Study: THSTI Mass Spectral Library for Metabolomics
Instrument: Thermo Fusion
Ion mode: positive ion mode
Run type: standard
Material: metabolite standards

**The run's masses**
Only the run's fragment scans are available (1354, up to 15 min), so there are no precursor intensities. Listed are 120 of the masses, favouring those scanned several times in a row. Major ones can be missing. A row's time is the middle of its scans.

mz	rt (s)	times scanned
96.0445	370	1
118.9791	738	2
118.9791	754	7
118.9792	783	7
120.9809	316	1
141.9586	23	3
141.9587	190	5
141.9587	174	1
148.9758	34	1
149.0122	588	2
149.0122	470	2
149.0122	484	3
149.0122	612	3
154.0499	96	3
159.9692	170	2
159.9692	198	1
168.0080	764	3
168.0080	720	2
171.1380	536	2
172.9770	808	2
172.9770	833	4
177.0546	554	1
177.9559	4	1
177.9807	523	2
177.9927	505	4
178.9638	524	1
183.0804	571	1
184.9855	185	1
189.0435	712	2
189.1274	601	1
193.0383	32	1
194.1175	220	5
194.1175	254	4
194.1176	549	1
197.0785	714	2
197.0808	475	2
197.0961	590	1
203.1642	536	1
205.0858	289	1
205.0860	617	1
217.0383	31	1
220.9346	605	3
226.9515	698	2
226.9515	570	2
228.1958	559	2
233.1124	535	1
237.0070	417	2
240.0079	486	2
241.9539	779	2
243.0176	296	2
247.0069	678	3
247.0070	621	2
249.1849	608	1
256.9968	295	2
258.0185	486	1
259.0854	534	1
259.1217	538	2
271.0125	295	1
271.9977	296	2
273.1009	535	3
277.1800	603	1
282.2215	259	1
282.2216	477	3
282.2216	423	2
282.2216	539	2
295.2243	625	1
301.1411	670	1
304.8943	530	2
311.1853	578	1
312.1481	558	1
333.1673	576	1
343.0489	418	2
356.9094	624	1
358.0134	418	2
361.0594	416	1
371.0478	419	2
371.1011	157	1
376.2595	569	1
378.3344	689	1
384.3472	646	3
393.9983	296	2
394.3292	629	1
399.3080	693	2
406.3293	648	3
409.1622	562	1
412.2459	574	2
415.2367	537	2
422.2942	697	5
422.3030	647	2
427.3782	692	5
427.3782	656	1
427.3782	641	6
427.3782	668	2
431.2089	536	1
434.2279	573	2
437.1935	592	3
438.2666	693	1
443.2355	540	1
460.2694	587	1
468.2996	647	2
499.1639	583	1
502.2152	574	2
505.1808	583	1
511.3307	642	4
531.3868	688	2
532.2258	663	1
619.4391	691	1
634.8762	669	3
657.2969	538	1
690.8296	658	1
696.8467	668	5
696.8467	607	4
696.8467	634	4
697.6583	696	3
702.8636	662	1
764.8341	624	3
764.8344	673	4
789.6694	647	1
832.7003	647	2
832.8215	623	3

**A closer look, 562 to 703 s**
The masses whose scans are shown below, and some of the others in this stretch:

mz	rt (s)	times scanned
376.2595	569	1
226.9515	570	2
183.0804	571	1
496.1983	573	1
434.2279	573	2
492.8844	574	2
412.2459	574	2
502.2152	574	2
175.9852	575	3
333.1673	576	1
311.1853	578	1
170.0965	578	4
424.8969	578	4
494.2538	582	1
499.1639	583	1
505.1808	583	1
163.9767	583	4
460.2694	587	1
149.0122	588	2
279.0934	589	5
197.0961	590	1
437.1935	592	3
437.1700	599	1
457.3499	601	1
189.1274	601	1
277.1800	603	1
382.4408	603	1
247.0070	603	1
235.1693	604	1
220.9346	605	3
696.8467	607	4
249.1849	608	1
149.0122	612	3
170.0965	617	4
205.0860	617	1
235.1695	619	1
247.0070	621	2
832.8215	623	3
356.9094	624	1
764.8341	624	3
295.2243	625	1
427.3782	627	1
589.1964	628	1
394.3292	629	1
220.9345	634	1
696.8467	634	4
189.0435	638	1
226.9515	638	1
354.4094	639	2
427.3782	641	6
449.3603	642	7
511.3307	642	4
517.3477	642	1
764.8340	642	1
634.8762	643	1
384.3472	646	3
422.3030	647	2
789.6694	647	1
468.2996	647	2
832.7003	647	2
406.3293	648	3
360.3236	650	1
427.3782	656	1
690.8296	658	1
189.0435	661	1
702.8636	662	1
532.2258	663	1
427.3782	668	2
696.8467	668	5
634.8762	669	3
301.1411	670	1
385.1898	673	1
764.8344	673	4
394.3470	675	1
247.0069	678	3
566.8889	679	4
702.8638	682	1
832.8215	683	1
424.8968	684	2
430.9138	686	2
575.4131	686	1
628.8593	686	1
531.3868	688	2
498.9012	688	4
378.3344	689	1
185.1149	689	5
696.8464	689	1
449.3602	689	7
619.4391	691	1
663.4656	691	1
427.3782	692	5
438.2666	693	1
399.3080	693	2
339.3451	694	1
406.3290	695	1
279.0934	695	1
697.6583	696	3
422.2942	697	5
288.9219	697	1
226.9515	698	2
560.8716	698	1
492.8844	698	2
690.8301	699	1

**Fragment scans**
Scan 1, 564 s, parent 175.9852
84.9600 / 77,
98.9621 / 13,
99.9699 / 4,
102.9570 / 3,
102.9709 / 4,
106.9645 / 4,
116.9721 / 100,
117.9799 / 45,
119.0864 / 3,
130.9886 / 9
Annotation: Likely inorganic or metal-containing ion.

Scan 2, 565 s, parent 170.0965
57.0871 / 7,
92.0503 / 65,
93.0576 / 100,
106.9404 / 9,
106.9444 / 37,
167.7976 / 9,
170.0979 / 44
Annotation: Ion formula C12H12N+; adduct and structure open. Likely class: Benzene and substituted derivatives. A better scan would help confirm this.
Fragment ions: 92.0503 = C6H6N+ (loss of C6H6) | 93.0576 = C6H7N+• | 170.0979 = C12H12N+ (precursor)

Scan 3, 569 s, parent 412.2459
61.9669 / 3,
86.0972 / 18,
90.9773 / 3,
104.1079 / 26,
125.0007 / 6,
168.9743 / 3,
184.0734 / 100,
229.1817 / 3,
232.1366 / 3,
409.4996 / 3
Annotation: Level 3: LPC 10:0 | C18H38NO7P | [M+H]+.
Fragment ions: 86.0972 = C5H12N+ | 104.1079 = C5H14NO+ | 125.0007 = C2H6O4P+ | 184.0734 = C5H15NO4P+

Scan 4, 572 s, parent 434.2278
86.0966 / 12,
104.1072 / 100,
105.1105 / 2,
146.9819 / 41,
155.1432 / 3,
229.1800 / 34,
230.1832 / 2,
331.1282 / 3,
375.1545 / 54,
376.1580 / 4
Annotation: Appears at about the same time as scan 3, and together they fit one molecule, C18H38NO7P, as [M+H]+ there and [M+Na]+ here. [M+Na]+ of LPC 10:0, C18H38NO7P; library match, given at the level the spectrum supports. The spectrum gives chain length, not branching or attachment site.
Fragment ions: 86.0966 = C5H12N+ | 104.1072 = C5H14NO+ | 146.9819 = C2H5NaO4P+ | 155.1432 = C10H19O+ | 229.1800 = C13H25O3+ | 331.1282 = C13H25NaO6P+ | 375.1545 = C15H29NaO7P+ (loss of C3H9N)

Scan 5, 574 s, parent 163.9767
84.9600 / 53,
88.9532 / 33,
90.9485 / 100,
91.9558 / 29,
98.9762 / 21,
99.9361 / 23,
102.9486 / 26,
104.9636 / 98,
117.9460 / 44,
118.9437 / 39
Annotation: Likely inorganic or metal-containing ion.

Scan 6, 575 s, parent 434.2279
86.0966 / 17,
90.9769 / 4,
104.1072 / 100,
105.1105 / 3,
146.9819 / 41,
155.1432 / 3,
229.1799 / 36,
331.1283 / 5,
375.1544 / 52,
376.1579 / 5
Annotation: Appears at about the same time as scan 3, and together they fit one molecule, C18H38NO7P, as [M+H]+ there and [M+Na]+ here. LPC 10:0, C18H38NO7P, [M+Na]+ (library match). The spectrum gives chain length, not branching or attachment site.
Fragment ions: 86.0966 = C5H12N+ | 104.1072 = C5H14NO+ | 146.9819 = C2H5NaO4P+ | 155.1432 = C10H19O+ | 229.1799 = C13H25O3+ | 331.1283 = C13H25NaO6P+ | 375.1544 = C15H29NaO7P+ (loss of C3H9N)

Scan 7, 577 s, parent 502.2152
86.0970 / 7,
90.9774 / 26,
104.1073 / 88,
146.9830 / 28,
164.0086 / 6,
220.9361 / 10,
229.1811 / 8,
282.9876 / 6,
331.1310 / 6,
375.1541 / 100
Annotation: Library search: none. Formula: undetermined. Low-mass fragments fit 104.1073 C5H14NO+, 86.0970 C5H12N+. Possible markers: 104.1073 (choline).

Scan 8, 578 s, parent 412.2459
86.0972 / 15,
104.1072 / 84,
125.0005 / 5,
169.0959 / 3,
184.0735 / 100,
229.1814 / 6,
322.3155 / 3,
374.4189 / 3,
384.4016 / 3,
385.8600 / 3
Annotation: LPC 10:0, C18H38NO7P, [M+H]+; lysophosphatidylcholine by its class-specific fragments. The spectrum gives chain length, not branching or attachment site.
Fragment ions: 86.0972 = C5H12N+ | 104.1072 = C5H14NO+ | 125.0005 = C2H6O4P+ | 184.0735 = C5H15NO4P+

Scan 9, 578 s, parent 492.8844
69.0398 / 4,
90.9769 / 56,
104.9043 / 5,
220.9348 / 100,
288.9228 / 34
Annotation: Likely inorganic or metal-containing ion.

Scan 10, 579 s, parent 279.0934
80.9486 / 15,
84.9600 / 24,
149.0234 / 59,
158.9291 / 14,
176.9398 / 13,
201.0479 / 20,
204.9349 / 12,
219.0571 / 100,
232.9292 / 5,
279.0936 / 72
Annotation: Ion formula C18H16OP+; adduct and structure open. Much of the strong signal is not assigned to this ion.

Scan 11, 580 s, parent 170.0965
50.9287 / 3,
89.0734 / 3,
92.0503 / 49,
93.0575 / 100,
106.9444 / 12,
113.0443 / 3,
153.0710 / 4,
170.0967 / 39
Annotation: Ion formula C12H12N+; adduct and structure open.
Fragment ions: 92.0503 = C6H6N+ (loss of C6H6) | 93.0575 = C6H7N+• | 153.0710 = C12H9+ (loss of NH3) | 170.0967 = C12H12N+ (precursor)

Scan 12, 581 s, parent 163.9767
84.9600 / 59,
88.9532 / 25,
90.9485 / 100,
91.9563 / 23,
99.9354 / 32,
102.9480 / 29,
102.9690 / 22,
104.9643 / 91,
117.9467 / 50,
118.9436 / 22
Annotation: Likely inorganic or metal-containing ion.

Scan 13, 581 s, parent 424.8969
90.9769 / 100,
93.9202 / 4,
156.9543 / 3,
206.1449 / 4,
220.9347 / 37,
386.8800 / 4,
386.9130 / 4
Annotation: Likely inorganic or metal-containing ion.

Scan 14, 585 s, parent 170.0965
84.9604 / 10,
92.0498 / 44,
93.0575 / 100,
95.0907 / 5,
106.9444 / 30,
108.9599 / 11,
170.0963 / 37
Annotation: Ion formula C12H12N+; adduct and structure open.
Fragment ions: 92.0498 = C6H6N+ (loss of C6H6) | 93.0575 = C6H7N+• | 170.0963 = C12H12N+ (precursor)

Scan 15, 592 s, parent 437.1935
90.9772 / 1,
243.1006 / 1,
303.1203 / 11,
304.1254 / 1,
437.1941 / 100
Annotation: Ion formula C24H30NaO6+; adduct and structure open.
Fragment ions: 303.1203 = C15H20NaO5+ | 437.1941 = C24H30NaO6+ (precursor)
Ranked candidates for C24H30O6 [M+Na]+: Dimethyldibenzylidene sorbitol, Cc1ccc(C2OC3COC(c4ccc(C)c(C)c4)OC3C(C(O)CO)O2)cc1C, p=12% | CCc1ccc(C2OC3COC(c4ccc(CC)cc4)OC3C(C(O)CO)O2)cc1, p=7% | Eplerenone, COC(=O)C1CC2=CC(=O)CCC2(C)C23OC2CC2(C)C(CCC24CCC(=O)O4)C13, p=3% | Cc1ccc(C2OC3COC(c4ccc(C)cc4C)OC3C(C(O)CO)O2)c(C)c1, p=3% | not listed, p=75%

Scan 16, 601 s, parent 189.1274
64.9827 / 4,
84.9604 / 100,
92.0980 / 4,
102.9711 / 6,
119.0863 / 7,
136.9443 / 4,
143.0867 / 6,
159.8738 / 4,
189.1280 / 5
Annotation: Ion formula C13H17O+; adduct and structure open. Another ion of the same compound would help confirm this. Much of the strong signal is not assigned to this ion.

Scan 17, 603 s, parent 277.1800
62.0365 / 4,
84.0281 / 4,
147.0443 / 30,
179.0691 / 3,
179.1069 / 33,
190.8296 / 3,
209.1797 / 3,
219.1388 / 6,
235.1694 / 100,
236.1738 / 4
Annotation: Ion formula C17H25O3+; adduct and structure open.
Fragment ions: 147.0443 = C9H7O2+ | 179.1069 = C11H15O2+ (loss of C6H10O) | 219.1388 = C14H19O2+ (loss of C3H6O) | 235.1694 = C15H23O2+ (loss of C2H2O)

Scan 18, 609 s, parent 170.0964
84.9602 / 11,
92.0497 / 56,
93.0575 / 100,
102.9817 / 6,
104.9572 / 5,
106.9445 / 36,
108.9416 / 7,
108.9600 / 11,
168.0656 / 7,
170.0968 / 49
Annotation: Ion formula C12H12N+; adduct and structure open.
Fragment ions: 92.0497 = C6H6N+ (loss of C6H6) | 93.0575 = C6H7N+• | 170.0968 = C12H12N+ (precursor)

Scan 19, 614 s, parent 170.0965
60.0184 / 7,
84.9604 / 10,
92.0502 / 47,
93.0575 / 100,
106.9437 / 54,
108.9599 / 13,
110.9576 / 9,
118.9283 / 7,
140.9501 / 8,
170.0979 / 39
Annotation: Ion formula C12H12N+; adduct and structure open. Likely class: Benzene and substituted derivatives.
Fragment ions: 92.0502 = C6H6N+ (loss of C6H6) | 93.0575 = C6H7N+• | 170.0979 = C12H12N+ (precursor)

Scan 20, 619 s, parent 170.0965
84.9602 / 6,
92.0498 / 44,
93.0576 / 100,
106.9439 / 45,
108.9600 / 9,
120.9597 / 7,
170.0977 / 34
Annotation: Ion formula C12H12N+; adduct and structure open.
Fragment ions: 92.0498 = C6H6N+ (loss of C6H6) | 93.0576 = C6H7N+• | 170.0977 = C12H12N+ (precursor)

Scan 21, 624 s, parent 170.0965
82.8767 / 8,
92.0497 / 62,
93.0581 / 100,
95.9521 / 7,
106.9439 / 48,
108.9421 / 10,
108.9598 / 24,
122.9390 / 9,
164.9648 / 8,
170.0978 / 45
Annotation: Ion formula C12H12N+; adduct and structure open. Likely class: Benzene and substituted derivatives.
Fragment ions: 92.0497 = C6H6N+ (loss of C6H6) | 93.0581 = C6H7N+• | 170.0978 = C12H12N+ (precursor)

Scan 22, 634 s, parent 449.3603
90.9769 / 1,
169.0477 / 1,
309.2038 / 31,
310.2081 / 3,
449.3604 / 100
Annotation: C26H50NaO4+; most likely C26H50O4 as [M+Na]+. No structure assigned. Likely class: Fatty Acyls.
Fragment ions: 309.2038 = C16H30NaO4+ | 449.3604 = C26H50NaO4+ (precursor)
Ranked candidates for C26H50O4 [M+Na]+: bis(8-methylnonyl) hexanedioate, CC(C)CCCCCCCOC(=O)CCCCC(=O)OCCCCCCCC(C)C, p=24% | bis(2-propylheptyl) hexanedioate, CCCCCC(CCC)COC(=O)CCCCC(=O)OCC(CCC)CCCCC, p=13% | bis(2-ethyloctyl) hexanedioate, CCCCCCC(CC)COC(=O)CCCCC(=O)OCC(CC)CCCCCC, p=5% | bis(5-methyl-2-propan-2-ylhexyl) hexanedioate, CC(C)CCC(COC(=O)CCCCC(=O)OCC(CCC(C)C)C(C)C)C(C)C, p=4% | not listed, p=54%

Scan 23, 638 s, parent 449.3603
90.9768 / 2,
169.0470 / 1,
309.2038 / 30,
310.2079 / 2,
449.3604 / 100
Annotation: C26H50NaO4+; most likely C26H50O4 as [M+Na]+. No structure assigned.
Fragment ions: 169.0470 = C6H10NaO4+ | 309.2038 = C16H30NaO4+ | 449.3604 = C26H50NaO4+ (precursor)
Ranked candidates for C26H50O4 [M+Na]+: bis(8-methylnonyl) hexanedioate, CC(C)CCCCCCCOC(=O)CCCCC(=O)OCCCCCCCC(C)C, p=24% | bis(2-propylheptyl) hexanedioate, CCCCCC(CCC)COC(=O)CCCCC(=O)OCC(CCC)CCCCC, p=13% | bis(2-ethyloctyl) hexanedioate, CCCCCCC(CC)COC(=O)CCCCC(=O)OCC(CC)CCCCCC, p=5% | bis(5-methyl-2-propan-2-ylhexyl) hexanedioate, CC(C)CCC(COC(=O)CCCCC(=O)OCC(CCC(C)C)C(C)C)C(C)C, p=4% | not listed, p=54%

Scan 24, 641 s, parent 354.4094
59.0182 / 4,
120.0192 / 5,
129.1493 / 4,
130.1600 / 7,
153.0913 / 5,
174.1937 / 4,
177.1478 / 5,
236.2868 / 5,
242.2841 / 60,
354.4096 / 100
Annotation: Ion formula C24H52N+; adduct and structure open. Likely class: Organonitrogen compounds.
Fragment ions: 130.1600 = C8H20N+ | 242.2841 = C16H36N+ | 354.4096 = C24H52N+ (precursor)

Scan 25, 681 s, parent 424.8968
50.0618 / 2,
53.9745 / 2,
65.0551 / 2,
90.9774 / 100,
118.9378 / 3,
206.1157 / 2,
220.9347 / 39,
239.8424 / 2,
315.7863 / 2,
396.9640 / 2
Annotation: Likely inorganic or metal-containing ion.

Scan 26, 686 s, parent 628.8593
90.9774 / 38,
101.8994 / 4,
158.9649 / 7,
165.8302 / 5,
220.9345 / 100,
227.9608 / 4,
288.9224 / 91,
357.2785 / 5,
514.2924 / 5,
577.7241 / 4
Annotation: Likely inorganic or metal-containing ion.

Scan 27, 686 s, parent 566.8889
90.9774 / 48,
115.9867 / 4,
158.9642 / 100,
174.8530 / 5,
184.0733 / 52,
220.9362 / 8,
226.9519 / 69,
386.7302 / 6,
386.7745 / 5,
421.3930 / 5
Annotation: Likely salt cluster ion.

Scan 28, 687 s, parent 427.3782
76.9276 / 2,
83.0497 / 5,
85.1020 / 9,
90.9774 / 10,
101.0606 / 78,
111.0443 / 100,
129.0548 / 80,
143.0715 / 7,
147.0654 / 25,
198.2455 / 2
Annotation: C26H51O4+; most likely C26H50O4 as [M+H]+. No structure assigned. Another ion of the same compound would help confirm this.
Fragment ions: 83.0497 = C5H7O+ | 85.1020 = C6H13+ | 101.0606 = C5H9O2+ | 111.0443 = C6H7O2+ | 129.0548 = C6H9O3+ | 147.0654 = C6H11O4+

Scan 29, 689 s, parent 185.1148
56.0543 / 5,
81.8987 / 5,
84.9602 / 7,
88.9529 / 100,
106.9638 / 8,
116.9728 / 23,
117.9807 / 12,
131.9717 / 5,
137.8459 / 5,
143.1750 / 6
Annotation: Likely inorganic or metal-containing ion.

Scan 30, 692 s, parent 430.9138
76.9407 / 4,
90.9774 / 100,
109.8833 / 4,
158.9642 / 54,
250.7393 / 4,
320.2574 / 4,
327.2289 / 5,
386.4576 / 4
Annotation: Likely salt cluster ion.

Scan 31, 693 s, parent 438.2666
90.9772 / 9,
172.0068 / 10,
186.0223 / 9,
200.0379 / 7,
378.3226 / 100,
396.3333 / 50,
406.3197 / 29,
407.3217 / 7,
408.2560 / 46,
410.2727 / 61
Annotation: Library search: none. Formula: undetermined. Losses from the precursor: CO to 410.2727, CH2O to 408.2560.

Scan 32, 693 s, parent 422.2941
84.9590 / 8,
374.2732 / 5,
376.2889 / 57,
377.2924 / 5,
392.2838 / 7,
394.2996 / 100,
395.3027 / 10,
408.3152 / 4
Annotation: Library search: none. Ranked ion formulas (unconfirmed): C21H44NO5S+ 0.34. Losses from the precursor: CO to 394.2996, CH2O2 to 376.2889.

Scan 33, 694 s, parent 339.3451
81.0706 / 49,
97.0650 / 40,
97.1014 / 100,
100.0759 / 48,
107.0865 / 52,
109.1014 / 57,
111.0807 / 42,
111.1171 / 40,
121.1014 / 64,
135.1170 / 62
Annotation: Tentatively the lipid FA 22:1 amide (C22H43NO, [M+H]+). What was isolated is the M+1 isotope of that ion.

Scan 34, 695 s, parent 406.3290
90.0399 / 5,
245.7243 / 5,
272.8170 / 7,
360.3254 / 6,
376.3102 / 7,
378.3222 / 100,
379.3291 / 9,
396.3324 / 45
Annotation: Ion formula C23H45NNaO3+; adduct and structure open. Another ion of the same compound would help confirm this. Much of the strong signal is not assigned to this ion.

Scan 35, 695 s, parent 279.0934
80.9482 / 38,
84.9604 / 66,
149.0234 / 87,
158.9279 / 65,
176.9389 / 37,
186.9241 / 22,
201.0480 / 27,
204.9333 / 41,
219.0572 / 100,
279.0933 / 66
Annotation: Ion formula C18H16OP+; adduct and structure open. Much of the strong signal is not assigned to this ion.

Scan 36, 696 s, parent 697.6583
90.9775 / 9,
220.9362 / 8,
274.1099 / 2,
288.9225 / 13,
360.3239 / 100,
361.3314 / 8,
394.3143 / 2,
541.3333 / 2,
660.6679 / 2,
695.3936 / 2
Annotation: Tentative composition C44H86N2NaO2+.
Fragment ions: 360.3239 = C22H43NNaO+

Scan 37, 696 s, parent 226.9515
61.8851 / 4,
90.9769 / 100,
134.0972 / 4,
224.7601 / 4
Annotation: Likely salt cluster ion.

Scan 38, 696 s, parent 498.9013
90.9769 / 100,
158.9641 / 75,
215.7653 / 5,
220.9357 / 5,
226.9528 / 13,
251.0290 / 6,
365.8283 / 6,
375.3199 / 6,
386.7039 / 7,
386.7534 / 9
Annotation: Likely salt cluster ion.

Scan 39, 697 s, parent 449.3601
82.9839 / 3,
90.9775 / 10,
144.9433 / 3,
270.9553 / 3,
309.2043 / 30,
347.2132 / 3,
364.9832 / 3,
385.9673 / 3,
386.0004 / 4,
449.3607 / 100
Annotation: C26H50NaO4+; most likely C26H50O4 as [M+Na]+. No structure assigned. A better scan would help confirm this.
Fragment ions: 309.2043 = C16H30NaO4+ | 449.3607 = C26H50NaO4+ (precursor)
Ranked candidates for C26H50O4 [M+Na]+: bis(8-methylnonyl) hexanedioate, CC(C)CCCCCCCOC(=O)CCCCC(=O)OCCCCCCCC(C)C, p=9% | didecyl hexanedioate, CCCCCCCCCCOC(=O)CCCCC(=O)OCCCCCCCCCC, p=4% | bis(2-propylheptyl) hexanedioate, CCCCCC(CCC)COC(=O)CCCCC(=O)OCC(CCC)CCCCC, p=3% | not listed, p=84%

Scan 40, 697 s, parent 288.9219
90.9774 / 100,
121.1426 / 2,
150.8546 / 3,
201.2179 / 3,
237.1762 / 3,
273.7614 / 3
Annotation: Likely inorganic or metal-containing ion.

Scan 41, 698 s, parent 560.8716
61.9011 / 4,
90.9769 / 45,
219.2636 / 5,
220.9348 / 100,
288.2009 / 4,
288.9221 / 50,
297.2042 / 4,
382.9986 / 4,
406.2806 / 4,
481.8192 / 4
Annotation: Likely inorganic or metal-containing ion.

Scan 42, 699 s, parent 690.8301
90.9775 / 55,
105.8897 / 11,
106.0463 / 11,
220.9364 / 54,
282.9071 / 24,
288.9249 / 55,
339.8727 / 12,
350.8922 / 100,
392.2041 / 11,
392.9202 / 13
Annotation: Likely inorganic or metal-containing ion.

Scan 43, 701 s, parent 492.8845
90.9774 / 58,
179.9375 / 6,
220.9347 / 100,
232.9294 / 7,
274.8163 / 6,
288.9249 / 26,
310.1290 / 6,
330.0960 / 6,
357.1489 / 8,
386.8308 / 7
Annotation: Likely inorganic or metal-containing ion.

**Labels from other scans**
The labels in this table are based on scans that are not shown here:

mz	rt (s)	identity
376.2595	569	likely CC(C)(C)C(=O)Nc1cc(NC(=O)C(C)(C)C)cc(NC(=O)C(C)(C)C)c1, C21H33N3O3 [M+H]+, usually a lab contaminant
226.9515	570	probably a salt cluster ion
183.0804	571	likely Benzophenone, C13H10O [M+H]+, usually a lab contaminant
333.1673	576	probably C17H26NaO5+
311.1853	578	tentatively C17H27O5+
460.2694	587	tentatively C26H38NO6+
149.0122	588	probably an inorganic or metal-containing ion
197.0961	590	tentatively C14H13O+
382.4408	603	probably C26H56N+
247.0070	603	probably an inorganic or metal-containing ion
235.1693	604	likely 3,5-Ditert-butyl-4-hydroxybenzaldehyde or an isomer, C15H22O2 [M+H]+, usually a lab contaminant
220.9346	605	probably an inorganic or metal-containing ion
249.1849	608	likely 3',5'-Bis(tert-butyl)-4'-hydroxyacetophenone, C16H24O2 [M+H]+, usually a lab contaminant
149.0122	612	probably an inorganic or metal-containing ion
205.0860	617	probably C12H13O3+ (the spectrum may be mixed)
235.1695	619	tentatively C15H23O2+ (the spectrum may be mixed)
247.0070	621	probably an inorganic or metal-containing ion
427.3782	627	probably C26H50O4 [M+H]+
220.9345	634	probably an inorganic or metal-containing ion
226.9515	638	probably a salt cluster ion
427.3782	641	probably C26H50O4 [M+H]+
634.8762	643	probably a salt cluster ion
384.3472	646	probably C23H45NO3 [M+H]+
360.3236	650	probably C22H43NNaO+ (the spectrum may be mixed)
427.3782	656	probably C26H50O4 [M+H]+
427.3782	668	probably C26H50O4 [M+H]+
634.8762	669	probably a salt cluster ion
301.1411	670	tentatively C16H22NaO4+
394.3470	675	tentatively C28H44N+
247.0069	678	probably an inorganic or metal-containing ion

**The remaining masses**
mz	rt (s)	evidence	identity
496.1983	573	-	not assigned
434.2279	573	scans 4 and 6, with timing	probably [M+Na]+ of the molecule that gives 412.2459 (LPC 10:0)
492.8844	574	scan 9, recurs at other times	probably an inorganic or metal-containing ion (perhaps background, or a peak's tail)
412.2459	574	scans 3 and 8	LPC 10:0, C18H38NO7P [M+H]+
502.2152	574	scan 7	not assigned
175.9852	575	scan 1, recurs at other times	probably an inorganic or metal-containing ion (perhaps background, or a peak's tail)
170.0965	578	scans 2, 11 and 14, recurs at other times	probably C12H12N+ (perhaps background, or a peak's tail)
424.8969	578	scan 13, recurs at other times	probably an inorganic or metal-containing ion (perhaps background, or a peak's tail)
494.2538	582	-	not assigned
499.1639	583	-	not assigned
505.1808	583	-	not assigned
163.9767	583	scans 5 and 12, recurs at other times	probably an inorganic or metal-containing ion (perhaps background, or a peak's tail)
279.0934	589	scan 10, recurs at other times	probably C18H16OP+ (the spectrum may be mixed) (perhaps background, or a peak's tail)
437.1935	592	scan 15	C24H30NaO6+
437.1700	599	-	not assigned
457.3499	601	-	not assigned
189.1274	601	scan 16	probably C13H17O+ (the spectrum may be mixed)
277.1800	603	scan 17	C17H25O3+
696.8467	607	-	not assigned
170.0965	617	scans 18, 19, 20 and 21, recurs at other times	C12H12N+ (perhaps background, or a peak's tail)
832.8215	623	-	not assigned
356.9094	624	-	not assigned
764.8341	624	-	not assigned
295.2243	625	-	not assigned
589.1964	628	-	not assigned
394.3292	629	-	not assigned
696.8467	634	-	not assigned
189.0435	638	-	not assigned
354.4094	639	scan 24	C24H52N+
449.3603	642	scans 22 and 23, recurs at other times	probably C26H50O4 [M+Na]+ (perhaps background, or a peak's tail)
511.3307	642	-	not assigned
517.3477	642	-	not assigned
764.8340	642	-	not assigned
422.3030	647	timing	probably [M+K]+ of the molecule that gives 384.3472 (C23H45NO3)
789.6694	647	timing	probably [2M+Na]+ of the molecule that gives 384.3472 (C23H45NO3)
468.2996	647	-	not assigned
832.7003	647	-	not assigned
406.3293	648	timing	probably [M+Na]+ of the molecule that gives 384.3472 (C23H45NO3)
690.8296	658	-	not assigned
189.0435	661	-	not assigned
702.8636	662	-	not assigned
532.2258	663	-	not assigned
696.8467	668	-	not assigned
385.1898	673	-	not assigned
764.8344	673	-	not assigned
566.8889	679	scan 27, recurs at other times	probably a salt cluster ion (perhaps background, or a peak's tail)
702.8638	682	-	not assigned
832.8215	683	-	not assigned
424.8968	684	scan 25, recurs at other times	probably an inorganic or metal-containing ion (perhaps background, or a peak's tail)
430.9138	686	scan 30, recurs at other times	probably a salt cluster ion (perhaps background, or a peak's tail)
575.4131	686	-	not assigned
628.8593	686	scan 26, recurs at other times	probably an inorganic or metal-containing ion (perhaps background, or a peak's tail)
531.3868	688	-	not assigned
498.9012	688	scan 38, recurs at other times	probably a salt cluster ion (perhaps background, or a peak's tail)
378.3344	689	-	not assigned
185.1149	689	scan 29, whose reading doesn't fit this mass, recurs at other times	not assigned (perhaps background, or a peak's tail)
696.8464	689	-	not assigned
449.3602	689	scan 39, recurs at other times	probably C26H50O4 [M+Na]+ (perhaps background, or a peak's tail)
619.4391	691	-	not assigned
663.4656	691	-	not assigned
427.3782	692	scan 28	probably C26H50O4 [M+H]+
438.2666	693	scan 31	not assigned
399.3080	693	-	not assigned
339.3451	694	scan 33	perhaps an isotope peak of C22H44NO+
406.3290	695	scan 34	probably C23H45NNaO3+ (the spectrum may be mixed)
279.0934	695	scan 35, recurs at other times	probably C18H16OP+ (the spectrum may be mixed) (perhaps background, or a peak's tail)
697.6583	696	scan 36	tentatively C44H86N2NaO2+
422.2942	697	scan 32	not assigned
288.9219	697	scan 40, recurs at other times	probably an inorganic or metal-containing ion (perhaps background, or a peak's tail)
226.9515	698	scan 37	probably a salt cluster ion
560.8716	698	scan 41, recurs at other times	probably an inorganic or metal-containing ion (perhaps background, or a peak's tail)
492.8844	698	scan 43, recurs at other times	probably an inorganic or metal-containing ion (perhaps background, or a peak's tail)
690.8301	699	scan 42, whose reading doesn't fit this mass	not assigned

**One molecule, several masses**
- At 574 s, 2 masses probably come from one molecule, LPC 10:0 (C18H38NO7P): 412.2459 [M+H]+ and 434.2279 [M+Na]+.
- At 646 s, 4 masses probably come from one molecule, C23H45NO3: 384.3472 [M+H]+, 406.3293 [M+Na]+, 422.3030 [M+K]+ and 789.6694 [2M+Na]+.